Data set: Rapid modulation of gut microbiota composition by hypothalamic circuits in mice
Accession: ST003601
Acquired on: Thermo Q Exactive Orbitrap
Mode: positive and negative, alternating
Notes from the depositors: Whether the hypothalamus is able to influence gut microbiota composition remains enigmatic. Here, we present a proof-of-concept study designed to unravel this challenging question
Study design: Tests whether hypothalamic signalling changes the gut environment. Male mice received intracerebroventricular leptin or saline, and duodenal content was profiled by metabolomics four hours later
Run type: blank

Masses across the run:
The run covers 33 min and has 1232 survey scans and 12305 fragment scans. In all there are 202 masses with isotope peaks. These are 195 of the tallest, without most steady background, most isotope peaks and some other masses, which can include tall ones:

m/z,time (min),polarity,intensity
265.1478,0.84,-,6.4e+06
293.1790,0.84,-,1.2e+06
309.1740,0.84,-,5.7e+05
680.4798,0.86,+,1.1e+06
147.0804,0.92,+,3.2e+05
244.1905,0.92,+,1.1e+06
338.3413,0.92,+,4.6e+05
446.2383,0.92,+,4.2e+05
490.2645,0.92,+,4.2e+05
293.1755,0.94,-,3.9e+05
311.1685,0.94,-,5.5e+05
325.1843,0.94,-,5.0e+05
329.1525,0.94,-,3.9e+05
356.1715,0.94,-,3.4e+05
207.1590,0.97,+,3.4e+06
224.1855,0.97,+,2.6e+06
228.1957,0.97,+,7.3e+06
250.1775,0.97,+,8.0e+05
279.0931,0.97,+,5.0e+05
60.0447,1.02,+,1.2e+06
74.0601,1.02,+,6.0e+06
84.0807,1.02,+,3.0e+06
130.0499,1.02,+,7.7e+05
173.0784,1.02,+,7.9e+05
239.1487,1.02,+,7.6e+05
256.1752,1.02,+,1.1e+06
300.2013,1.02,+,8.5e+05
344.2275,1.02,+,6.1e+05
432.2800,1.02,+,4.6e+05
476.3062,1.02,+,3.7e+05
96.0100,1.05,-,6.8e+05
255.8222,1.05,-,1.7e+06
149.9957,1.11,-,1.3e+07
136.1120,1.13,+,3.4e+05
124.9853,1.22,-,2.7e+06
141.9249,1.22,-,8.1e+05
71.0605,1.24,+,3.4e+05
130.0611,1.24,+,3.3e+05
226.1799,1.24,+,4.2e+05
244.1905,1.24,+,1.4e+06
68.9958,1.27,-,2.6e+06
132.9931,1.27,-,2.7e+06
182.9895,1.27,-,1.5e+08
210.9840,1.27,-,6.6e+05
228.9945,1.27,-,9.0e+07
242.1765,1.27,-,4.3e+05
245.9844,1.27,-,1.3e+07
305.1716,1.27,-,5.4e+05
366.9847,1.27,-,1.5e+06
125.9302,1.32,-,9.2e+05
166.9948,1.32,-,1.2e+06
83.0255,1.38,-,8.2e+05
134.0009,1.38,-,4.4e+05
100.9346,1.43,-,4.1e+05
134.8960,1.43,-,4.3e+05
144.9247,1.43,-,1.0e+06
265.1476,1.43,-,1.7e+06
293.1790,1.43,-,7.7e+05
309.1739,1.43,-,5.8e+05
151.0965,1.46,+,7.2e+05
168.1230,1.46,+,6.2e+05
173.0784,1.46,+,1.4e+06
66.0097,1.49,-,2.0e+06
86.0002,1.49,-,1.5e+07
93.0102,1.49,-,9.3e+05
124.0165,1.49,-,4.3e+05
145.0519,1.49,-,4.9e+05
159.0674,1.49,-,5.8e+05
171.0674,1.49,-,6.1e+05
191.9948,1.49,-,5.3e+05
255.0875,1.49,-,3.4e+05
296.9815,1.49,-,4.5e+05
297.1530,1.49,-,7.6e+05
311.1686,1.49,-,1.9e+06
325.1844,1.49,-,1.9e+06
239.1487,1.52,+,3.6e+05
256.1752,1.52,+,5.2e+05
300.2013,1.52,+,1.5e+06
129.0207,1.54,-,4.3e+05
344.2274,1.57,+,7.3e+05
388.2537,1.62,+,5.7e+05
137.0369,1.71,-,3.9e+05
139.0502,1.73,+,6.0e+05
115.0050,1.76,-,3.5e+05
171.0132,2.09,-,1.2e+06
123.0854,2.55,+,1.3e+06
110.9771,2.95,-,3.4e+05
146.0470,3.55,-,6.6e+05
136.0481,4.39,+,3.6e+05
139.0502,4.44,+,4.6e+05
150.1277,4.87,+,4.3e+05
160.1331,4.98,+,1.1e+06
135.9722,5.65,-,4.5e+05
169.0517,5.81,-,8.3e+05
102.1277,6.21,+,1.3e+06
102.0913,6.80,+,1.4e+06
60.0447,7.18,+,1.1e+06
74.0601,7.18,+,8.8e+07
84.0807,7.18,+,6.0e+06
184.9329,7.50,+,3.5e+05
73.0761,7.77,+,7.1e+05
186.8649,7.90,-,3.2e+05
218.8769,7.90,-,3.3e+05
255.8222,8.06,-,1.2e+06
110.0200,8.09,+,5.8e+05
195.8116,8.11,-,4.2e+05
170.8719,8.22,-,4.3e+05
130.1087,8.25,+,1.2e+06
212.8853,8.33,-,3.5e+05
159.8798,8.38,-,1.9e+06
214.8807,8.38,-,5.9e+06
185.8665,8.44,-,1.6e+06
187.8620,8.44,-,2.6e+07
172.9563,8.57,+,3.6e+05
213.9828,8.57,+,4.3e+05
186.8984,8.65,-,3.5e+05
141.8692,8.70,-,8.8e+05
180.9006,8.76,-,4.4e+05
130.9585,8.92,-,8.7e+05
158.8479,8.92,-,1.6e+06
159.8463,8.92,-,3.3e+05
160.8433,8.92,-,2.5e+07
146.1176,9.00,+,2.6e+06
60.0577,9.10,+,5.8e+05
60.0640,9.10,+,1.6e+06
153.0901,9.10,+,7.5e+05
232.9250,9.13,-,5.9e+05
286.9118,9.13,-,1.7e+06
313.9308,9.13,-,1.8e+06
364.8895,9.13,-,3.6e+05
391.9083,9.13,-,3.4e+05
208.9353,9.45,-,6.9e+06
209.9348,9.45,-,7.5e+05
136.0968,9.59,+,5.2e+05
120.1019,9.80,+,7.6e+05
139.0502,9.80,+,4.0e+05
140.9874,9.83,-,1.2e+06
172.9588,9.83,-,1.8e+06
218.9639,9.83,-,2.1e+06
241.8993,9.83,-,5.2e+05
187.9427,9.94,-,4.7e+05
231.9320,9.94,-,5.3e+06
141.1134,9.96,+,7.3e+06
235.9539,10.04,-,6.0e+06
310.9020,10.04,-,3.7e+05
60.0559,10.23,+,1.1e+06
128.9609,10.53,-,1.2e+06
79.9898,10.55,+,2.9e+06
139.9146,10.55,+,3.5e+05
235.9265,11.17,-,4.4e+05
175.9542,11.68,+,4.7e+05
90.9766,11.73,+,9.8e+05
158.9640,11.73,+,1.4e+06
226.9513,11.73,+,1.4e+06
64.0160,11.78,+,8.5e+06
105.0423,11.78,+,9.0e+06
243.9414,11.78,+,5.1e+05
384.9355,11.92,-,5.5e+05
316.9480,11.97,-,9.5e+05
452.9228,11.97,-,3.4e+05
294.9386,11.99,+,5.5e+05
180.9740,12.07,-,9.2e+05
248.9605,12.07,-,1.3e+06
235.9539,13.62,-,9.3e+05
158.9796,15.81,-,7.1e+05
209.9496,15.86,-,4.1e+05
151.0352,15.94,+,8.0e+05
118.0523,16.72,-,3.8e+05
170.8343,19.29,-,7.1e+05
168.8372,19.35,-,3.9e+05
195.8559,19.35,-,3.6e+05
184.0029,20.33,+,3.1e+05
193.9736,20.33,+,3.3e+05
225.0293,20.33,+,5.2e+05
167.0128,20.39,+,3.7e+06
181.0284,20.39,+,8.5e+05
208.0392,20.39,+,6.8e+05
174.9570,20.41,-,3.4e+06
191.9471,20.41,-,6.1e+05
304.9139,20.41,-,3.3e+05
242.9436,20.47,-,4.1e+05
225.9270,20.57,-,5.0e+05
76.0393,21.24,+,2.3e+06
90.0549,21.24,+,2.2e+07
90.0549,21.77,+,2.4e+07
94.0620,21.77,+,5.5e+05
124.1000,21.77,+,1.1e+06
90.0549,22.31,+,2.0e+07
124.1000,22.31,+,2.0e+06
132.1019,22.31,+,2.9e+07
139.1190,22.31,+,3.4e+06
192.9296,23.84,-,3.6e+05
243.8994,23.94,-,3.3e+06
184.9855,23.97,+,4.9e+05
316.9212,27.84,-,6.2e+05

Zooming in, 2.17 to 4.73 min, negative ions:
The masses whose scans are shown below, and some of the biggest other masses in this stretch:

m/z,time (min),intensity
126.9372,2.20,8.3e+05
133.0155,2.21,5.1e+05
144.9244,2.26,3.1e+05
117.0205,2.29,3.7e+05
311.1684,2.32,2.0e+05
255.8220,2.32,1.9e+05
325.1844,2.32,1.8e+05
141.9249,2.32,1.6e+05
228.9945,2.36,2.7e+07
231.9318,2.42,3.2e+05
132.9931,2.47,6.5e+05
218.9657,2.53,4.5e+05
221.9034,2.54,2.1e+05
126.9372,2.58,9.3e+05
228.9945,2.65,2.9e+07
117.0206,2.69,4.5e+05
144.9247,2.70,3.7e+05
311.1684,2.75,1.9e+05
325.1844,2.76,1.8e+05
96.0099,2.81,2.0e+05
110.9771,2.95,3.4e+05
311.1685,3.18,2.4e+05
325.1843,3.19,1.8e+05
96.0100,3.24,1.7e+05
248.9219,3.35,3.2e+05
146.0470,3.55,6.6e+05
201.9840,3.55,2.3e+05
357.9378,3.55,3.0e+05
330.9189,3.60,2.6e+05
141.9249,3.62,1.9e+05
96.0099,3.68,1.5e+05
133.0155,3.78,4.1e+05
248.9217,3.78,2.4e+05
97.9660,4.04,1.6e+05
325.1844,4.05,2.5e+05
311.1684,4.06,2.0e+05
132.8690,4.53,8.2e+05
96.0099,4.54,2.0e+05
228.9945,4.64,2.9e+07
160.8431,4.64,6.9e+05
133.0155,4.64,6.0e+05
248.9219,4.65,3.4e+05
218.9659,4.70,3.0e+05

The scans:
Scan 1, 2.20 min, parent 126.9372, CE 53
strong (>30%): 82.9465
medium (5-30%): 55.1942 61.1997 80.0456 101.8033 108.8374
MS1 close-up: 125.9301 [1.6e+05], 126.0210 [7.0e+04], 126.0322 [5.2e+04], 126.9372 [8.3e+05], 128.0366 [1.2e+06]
Likely inorganic or metal-containing ion. A better scan would help confirm this. (p = 0.78)

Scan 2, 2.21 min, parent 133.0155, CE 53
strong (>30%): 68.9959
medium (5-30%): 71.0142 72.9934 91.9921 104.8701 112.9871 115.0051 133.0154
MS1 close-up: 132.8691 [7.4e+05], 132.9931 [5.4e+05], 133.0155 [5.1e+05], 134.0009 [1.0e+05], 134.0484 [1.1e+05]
No annotation. The spectrum may be mixed.

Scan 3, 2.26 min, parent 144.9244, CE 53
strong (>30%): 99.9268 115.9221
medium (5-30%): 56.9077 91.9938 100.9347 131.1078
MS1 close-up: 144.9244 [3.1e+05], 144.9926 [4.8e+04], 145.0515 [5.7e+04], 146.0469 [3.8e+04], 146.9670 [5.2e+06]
Likely inorganic or metal-containing ion. (p = 0.80)

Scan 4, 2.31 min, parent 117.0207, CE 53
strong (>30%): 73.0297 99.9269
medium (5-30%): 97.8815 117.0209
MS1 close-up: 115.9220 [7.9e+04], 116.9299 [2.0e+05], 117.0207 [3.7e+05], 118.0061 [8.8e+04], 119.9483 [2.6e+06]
Ion formula probably C5HN4-. This ion alone may not settle the call.

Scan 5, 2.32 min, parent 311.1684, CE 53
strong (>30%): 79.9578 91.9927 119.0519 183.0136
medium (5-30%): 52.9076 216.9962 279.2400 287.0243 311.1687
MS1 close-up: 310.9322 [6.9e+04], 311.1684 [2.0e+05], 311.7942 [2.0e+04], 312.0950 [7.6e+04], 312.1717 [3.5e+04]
Ion formula probably C17H27O3S-. A better scan would help confirm this.

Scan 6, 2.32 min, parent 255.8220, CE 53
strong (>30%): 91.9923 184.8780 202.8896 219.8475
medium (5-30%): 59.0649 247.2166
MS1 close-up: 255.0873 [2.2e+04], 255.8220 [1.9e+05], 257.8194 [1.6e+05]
Likely inorganic or metal-containing ion. (p = 0.80)

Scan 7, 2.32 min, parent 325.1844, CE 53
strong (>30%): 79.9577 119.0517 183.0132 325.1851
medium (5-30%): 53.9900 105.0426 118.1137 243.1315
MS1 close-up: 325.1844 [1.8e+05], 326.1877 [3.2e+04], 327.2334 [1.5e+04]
Ion formula probably C18H29O3S-. A better scan would help confirm this.

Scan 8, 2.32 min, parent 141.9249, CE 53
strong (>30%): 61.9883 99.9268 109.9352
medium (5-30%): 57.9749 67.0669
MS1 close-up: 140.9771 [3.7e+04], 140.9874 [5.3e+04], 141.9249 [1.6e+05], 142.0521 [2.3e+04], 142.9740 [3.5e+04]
Likely inorganic or metal-containing ion. (p = 0.65)

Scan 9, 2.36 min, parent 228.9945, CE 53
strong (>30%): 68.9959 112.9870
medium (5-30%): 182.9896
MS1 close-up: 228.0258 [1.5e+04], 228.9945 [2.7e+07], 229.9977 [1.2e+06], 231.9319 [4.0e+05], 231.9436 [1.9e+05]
Composition C4H3F6O4-; not identified further. (p = 0.99).
Peak assignments: 68.9959 CF3- (C3H3F3O4 lost); 182.9896 C3HF6O2- (CH2O2 lost)

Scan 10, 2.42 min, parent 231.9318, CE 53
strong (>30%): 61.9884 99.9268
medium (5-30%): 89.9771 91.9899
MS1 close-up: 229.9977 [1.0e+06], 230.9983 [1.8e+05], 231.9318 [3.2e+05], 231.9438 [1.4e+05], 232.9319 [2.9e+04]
Likely inorganic or metal-containing ion. A better scan would help confirm this. (p = 0.78)

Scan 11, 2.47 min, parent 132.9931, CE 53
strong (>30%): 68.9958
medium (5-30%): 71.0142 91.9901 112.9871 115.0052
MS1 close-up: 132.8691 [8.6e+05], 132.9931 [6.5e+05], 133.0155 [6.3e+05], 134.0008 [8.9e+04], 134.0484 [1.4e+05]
No annotation. The spectrum may be mixed.

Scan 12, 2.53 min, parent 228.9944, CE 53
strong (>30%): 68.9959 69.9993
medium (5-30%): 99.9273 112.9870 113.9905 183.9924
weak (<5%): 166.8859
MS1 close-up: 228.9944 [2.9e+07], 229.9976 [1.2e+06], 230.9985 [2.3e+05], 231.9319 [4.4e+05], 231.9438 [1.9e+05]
Composition C4H3F6O4-; not identified further. (p = 0.96). Class: Organooxygen compounds. A better scan would help confirm this.
Peak assignments: 68.9959 CF3- (C3H3F3O4 lost)

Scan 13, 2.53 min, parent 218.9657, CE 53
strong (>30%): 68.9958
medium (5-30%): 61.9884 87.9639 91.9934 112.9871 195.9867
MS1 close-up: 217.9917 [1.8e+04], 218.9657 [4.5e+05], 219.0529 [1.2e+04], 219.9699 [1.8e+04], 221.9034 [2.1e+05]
Ion formula probably C3H2ClF6O2-. (p = 0.84).
Peak assignments: 68.9958 CF3- (C2H2ClF3O2 lost)

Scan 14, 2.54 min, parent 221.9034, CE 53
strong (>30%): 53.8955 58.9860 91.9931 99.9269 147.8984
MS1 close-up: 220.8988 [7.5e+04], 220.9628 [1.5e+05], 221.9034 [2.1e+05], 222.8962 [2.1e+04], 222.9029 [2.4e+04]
Likely inorganic or metal-containing ion. (p = 0.65)

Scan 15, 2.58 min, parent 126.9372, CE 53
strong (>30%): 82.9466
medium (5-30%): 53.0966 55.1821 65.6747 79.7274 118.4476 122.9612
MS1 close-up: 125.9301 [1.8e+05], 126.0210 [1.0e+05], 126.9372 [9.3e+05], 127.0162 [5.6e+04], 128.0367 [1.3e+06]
Likely inorganic or metal-containing ion. A better scan would help confirm this. (p = 0.78)

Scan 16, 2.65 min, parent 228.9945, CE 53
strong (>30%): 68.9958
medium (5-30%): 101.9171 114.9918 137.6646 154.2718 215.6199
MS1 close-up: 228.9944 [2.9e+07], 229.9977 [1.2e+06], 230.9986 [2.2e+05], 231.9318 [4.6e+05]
Composition C4H3F6O4-; not identified further. A better scan would help confirm this. (p = 0.97).
Peak assignments: 68.9958 CF3- (C3H3F3O4 lost)

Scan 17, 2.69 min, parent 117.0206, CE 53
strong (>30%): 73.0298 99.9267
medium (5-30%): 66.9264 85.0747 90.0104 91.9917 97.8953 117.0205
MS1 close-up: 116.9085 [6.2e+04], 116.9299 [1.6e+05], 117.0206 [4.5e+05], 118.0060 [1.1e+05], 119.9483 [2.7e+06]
Losses from the precursor: HCN to 90.0104, CO2 to 73.0298.

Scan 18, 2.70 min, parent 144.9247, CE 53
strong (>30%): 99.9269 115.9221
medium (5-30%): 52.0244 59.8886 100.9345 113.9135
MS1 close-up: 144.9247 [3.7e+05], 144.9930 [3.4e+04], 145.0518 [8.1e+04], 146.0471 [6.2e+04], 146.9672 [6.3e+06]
Likely inorganic or metal-containing ion. (p = 0.80)

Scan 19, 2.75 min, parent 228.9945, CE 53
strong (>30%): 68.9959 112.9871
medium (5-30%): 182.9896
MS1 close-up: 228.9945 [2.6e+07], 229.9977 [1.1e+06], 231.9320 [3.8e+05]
Composition C4H3F6O4-; not identified further. (p = 0.99).
Peak assignments: 68.9959 CF3- (C3H3F3O4 lost); 182.9896 C3HF6O2- (CH2O2 lost)

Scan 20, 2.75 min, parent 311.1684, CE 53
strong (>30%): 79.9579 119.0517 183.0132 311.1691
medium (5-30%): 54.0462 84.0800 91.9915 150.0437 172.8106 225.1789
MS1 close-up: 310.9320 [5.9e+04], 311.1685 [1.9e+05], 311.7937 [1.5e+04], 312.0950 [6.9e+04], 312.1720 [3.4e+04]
Ion formula probably C17H27O3S-. The call may need more than this one scan. (p = 0.82).
Possible structures for C17H28O3S [M-H]- (probability): 4-undecan-2-ylbenzenesulfonic acid, CCCCCCCCCC(C)c1ccc(S(=O)(=O)O)cc1, p=0.13; 4-undecan-3-ylbenzenesulfonic acid, CCCCCCCCC(CC)c1ccc(S(=O)(=O)O)cc1, p=0.03; C11-LAS, CCCCCCC(CCCC)c1ccc(S(=O)(=O)O)cc1, p=0.03; something else, p=0.81
Peak assignments: 183.0132 C8H7O3S- (C9H20 lost); 311.1691 precursor

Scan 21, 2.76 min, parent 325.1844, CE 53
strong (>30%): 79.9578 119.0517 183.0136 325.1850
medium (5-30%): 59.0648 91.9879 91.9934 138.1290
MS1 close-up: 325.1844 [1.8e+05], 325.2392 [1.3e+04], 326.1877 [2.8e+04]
Ion formula probably C18H29O3S-. The call may need more than this one scan.

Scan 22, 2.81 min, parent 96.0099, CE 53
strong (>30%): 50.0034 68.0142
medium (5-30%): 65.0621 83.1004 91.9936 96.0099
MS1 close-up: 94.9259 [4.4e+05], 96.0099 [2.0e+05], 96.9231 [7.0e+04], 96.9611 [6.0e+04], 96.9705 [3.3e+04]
Losses from the precursor: CO to 68.0142, CH2O2 to 50.0034.

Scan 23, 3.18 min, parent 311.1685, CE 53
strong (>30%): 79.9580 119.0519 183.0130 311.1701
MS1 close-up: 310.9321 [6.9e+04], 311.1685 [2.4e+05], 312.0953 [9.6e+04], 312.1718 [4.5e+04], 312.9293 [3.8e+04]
Likely formula C17H28O3S ([M-H]-, ion C17H27O3S-). (p = 0.98). Class: Benzene and substituted derivatives.
Possible structures for C17H28O3S [M-H]- (probability): 4-undecan-3-ylbenzenesulfonic acid, CCCCCCCCC(CC)c1ccc(S(=O)(=O)O)cc1, p=0.10; C11-LAS, CCCCCCC(CCCC)c1ccc(S(=O)(=O)O)cc1, p=0.07; 4-undecan-6-ylbenzenesulfonic acid, CCCCCC(CCCCC)c1ccc(S(=O)(=O)O)cc1, p=0.05; 4-undecan-2-ylbenzenesulfonic acid, CCCCCCCCCC(C)c1ccc(S(=O)(=O)O)cc1, p=0.04; something else, p=0.74
Peak assignments: 183.0130 C8H7O3S- (C9H20 lost); 311.1701 precursor

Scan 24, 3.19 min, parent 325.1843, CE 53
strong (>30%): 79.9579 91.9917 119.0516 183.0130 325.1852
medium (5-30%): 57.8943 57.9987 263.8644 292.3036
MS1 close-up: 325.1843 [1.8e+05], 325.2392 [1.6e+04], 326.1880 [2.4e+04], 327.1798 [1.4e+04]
Ion formula probably C18H29O3S-. The call may need more than this one scan. (p = 0.76).
Possible structures for C18H30O3S [M-H]- (probability): 4-dodecan-3-ylbenzenesulfonic acid, CCCCCCCCCC(CC)c1ccc(S(=O)(=O)O)cc1, p=0.13; 2-dodecylbenzenesulfonic acid, CCCCCCCCCCCCc1ccccc1S(=O)(=O)O, p=0.06; 4-dodecan-6-ylbenzenesulfonic acid, CCCCCCC(CCCCC)c1ccc(S(=O)(=O)O)cc1, p=0.06; 4-dodecan-5-ylbenzenesulfonic acid, CCCCCCCC(CCCC)c1ccc(S(=O)(=O)O)cc1, p=0.05; Dodecylbenzenesulfonic acid, CCCCCCCCCCCCc1ccc(S(=O)(=O)O)cc1, p=0.05; something else, p=0.65
Peak assignments: 183.0130 C8H7O3S- (C10H22 lost); 325.1852 precursor

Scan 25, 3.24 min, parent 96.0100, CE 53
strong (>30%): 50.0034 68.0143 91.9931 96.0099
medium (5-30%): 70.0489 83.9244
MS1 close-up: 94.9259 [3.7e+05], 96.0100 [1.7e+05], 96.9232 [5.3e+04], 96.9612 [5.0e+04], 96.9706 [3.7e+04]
Losses from the precursor: CO to 68.0143, CH2O2 to 50.0034.

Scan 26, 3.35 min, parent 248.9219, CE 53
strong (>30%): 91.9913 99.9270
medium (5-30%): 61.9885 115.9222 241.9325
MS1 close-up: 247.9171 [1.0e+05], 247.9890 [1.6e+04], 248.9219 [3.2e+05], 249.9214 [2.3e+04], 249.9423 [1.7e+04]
Likely inorganic or metal-containing ion. (p = 0.65)

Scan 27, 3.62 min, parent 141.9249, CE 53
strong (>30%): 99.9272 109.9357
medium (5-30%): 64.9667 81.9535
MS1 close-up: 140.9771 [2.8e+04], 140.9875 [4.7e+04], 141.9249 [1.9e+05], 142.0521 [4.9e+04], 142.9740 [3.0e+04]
Likely inorganic or metal-containing ion. (p = 0.65)

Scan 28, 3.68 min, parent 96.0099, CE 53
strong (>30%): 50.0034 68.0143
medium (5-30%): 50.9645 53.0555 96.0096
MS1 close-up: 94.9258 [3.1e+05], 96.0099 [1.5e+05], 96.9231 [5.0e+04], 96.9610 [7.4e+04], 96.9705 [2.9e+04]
Composition C4H2NO2-; not identified further. (p = 0.92).
Peak assignments: 50.0034 C3N- (CH2O2 lost); 68.0143 C3H2NO- (CO lost); 96.0096 precursor

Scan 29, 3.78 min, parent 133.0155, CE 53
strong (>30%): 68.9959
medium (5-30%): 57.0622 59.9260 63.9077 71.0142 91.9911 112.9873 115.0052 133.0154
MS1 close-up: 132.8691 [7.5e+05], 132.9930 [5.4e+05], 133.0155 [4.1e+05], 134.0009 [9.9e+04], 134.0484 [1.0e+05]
Unknown. The spectrum may be mixed.

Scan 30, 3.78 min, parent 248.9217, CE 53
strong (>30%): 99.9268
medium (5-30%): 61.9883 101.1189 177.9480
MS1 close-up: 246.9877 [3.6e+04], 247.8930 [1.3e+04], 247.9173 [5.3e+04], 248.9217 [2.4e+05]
Likely inorganic or metal-containing ion. (p = 0.65)

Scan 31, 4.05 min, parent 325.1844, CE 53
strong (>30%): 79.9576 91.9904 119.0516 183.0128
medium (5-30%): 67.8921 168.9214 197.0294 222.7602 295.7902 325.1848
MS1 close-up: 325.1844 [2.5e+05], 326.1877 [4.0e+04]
Ion formula probably C18H29O3S-. The call may need more than this one scan.

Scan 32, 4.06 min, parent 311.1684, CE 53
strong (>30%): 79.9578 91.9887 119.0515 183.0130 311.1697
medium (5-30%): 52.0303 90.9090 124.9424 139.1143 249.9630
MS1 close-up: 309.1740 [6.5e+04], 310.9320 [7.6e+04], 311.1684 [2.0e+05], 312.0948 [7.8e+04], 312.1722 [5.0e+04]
Ion formula probably C17H27O3S-. The call may need more than this one scan.

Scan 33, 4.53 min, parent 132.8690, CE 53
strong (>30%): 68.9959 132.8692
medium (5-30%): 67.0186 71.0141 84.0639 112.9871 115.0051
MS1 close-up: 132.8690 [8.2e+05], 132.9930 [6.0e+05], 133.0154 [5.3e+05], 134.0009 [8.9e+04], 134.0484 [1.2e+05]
Unassigned. The spectrum may be mixed.

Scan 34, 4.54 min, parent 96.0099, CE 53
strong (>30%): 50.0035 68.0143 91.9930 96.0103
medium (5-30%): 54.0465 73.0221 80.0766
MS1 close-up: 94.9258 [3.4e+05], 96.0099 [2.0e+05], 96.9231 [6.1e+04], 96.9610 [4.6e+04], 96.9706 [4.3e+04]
Losses from the precursor: CO to 68.0143, CH2O2 to 50.0035.

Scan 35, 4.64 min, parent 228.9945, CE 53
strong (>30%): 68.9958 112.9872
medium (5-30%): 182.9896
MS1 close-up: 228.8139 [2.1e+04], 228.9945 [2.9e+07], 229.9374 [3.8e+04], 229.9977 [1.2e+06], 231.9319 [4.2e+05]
Composition C4H3F6O4-; not identified further. (p = 0.99). Class: Organooxygen compounds.
Peak assignments: 68.9958 CF3- (C3H3F3O4 lost); 182.9896 C3HF6O2- (CH2O2 lost)

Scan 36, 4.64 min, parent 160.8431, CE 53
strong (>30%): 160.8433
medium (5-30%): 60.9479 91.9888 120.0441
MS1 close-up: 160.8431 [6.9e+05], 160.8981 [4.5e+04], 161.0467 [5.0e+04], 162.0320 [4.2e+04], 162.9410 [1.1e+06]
Likely inorganic or metal-containing ion. A better scan would help confirm this. (p = 0.78)

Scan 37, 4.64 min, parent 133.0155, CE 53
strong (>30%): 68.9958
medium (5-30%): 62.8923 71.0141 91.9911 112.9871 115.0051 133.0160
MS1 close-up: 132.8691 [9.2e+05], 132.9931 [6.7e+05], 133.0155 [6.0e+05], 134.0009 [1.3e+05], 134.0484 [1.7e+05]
No confident match or formula. The spectrum may be mixed.

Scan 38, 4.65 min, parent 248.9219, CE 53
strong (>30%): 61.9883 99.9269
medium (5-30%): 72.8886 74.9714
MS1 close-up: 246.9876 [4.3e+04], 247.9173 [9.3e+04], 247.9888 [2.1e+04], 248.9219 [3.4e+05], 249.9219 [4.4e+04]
Likely inorganic or metal-containing ion. (p = 0.65)

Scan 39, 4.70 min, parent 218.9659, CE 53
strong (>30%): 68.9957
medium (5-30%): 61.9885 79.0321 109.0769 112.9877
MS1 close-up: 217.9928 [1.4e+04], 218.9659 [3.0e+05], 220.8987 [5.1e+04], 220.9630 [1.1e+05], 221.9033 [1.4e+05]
Ion formula probably C3H2ClF6O2-. A better scan would help confirm this. (p = 0.81).
Peak assignments: 68.9957 CF3- (C2H2ClF3O2 lost)

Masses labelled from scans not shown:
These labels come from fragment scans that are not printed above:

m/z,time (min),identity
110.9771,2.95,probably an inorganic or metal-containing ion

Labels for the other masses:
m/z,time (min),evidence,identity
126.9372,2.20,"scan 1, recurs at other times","probably an inorganic or metal-containing ion (perhaps background, or a peak's tail)"
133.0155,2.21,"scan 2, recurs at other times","unknown (perhaps background, or a peak's tail)"
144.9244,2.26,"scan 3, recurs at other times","probably an inorganic or metal-containing ion (perhaps background, or a peak's tail)"
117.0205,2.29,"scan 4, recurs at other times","tentatively C5HN4- (perhaps background, or a peak's tail)"
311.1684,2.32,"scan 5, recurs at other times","tentatively C17H27O3S- (perhaps background, or a peak's tail)"
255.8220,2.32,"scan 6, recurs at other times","probably an inorganic or metal-containing ion (perhaps background, or a peak's tail)"
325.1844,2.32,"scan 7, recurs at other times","tentatively C18H29O3S- (perhaps background, or a peak's tail)"
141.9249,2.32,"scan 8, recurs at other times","probably an inorganic or metal-containing ion (perhaps background, or a peak's tail)"
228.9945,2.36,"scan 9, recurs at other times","C4H3F6O4- (perhaps background, or a peak's tail)"
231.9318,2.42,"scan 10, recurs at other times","probably an inorganic or metal-containing ion (perhaps background, or a peak's tail)"
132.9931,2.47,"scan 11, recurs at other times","unknown (perhaps background, or a peak's tail)"
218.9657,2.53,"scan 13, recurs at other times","tentatively C3H2ClF6O2- (perhaps background, or a peak's tail)"
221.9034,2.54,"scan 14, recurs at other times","probably an inorganic or metal-containing ion (perhaps background, or a peak's tail)"
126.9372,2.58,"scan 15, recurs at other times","probably an inorganic or metal-containing ion (perhaps background, or a peak's tail)"
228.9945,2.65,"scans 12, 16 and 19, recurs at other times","probably C4H3F6O4- (perhaps background, or a peak's tail)"
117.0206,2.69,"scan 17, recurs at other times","unknown (perhaps background, or a peak's tail)"
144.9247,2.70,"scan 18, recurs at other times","probably an inorganic or metal-containing ion (perhaps background, or a peak's tail)"
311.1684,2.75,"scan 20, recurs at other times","tentatively C17H27O3S- (perhaps background, or a peak's tail)"
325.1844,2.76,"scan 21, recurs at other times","tentatively C18H29O3S- (perhaps background, or a peak's tail)"
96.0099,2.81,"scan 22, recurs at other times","unknown (perhaps background, or a peak's tail)"
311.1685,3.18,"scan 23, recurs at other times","probably C17H28O3S [M-H]- (perhaps background, or a peak's tail)"
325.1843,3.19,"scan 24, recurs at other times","tentatively C18H29O3S- (perhaps background, or a peak's tail)"
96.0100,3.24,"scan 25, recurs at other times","unknown (perhaps background, or a peak's tail)"
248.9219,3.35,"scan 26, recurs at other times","probably an inorganic or metal-containing ion (perhaps background, or a peak's tail)"
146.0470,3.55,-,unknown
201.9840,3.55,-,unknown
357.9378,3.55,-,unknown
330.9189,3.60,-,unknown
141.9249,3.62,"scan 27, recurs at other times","probably an inorganic or metal-containing ion (perhaps background, or a peak's tail)"
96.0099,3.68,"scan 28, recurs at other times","C4H2NO2- (perhaps background, or a peak's tail)"
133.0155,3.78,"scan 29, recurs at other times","unknown (perhaps background, or a peak's tail)"
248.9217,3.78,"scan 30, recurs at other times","probably an inorganic or metal-containing ion (perhaps background, or a peak's tail)"
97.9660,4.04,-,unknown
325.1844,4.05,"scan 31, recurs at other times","tentatively C18H29O3S- (perhaps background, or a peak's tail)"
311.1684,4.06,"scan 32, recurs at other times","tentatively C17H27O3S- (perhaps background, or a peak's tail)"
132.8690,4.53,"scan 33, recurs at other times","unknown (perhaps background, or a peak's tail)"
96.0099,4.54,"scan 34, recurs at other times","unknown (perhaps background, or a peak's tail)"
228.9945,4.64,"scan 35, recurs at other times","C4H3F6O4- (perhaps background, or a peak's tail)"
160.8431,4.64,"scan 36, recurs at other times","probably an inorganic or metal-containing ion (perhaps background, or a peak's tail)"
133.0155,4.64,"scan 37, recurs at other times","unknown (perhaps background, or a peak's tail)"
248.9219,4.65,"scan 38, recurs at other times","probably an inorganic or metal-containing ion (perhaps background, or a peak's tail)"
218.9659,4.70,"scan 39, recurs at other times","tentatively C3H2ClF6O2- (perhaps background, or a peak's tail)"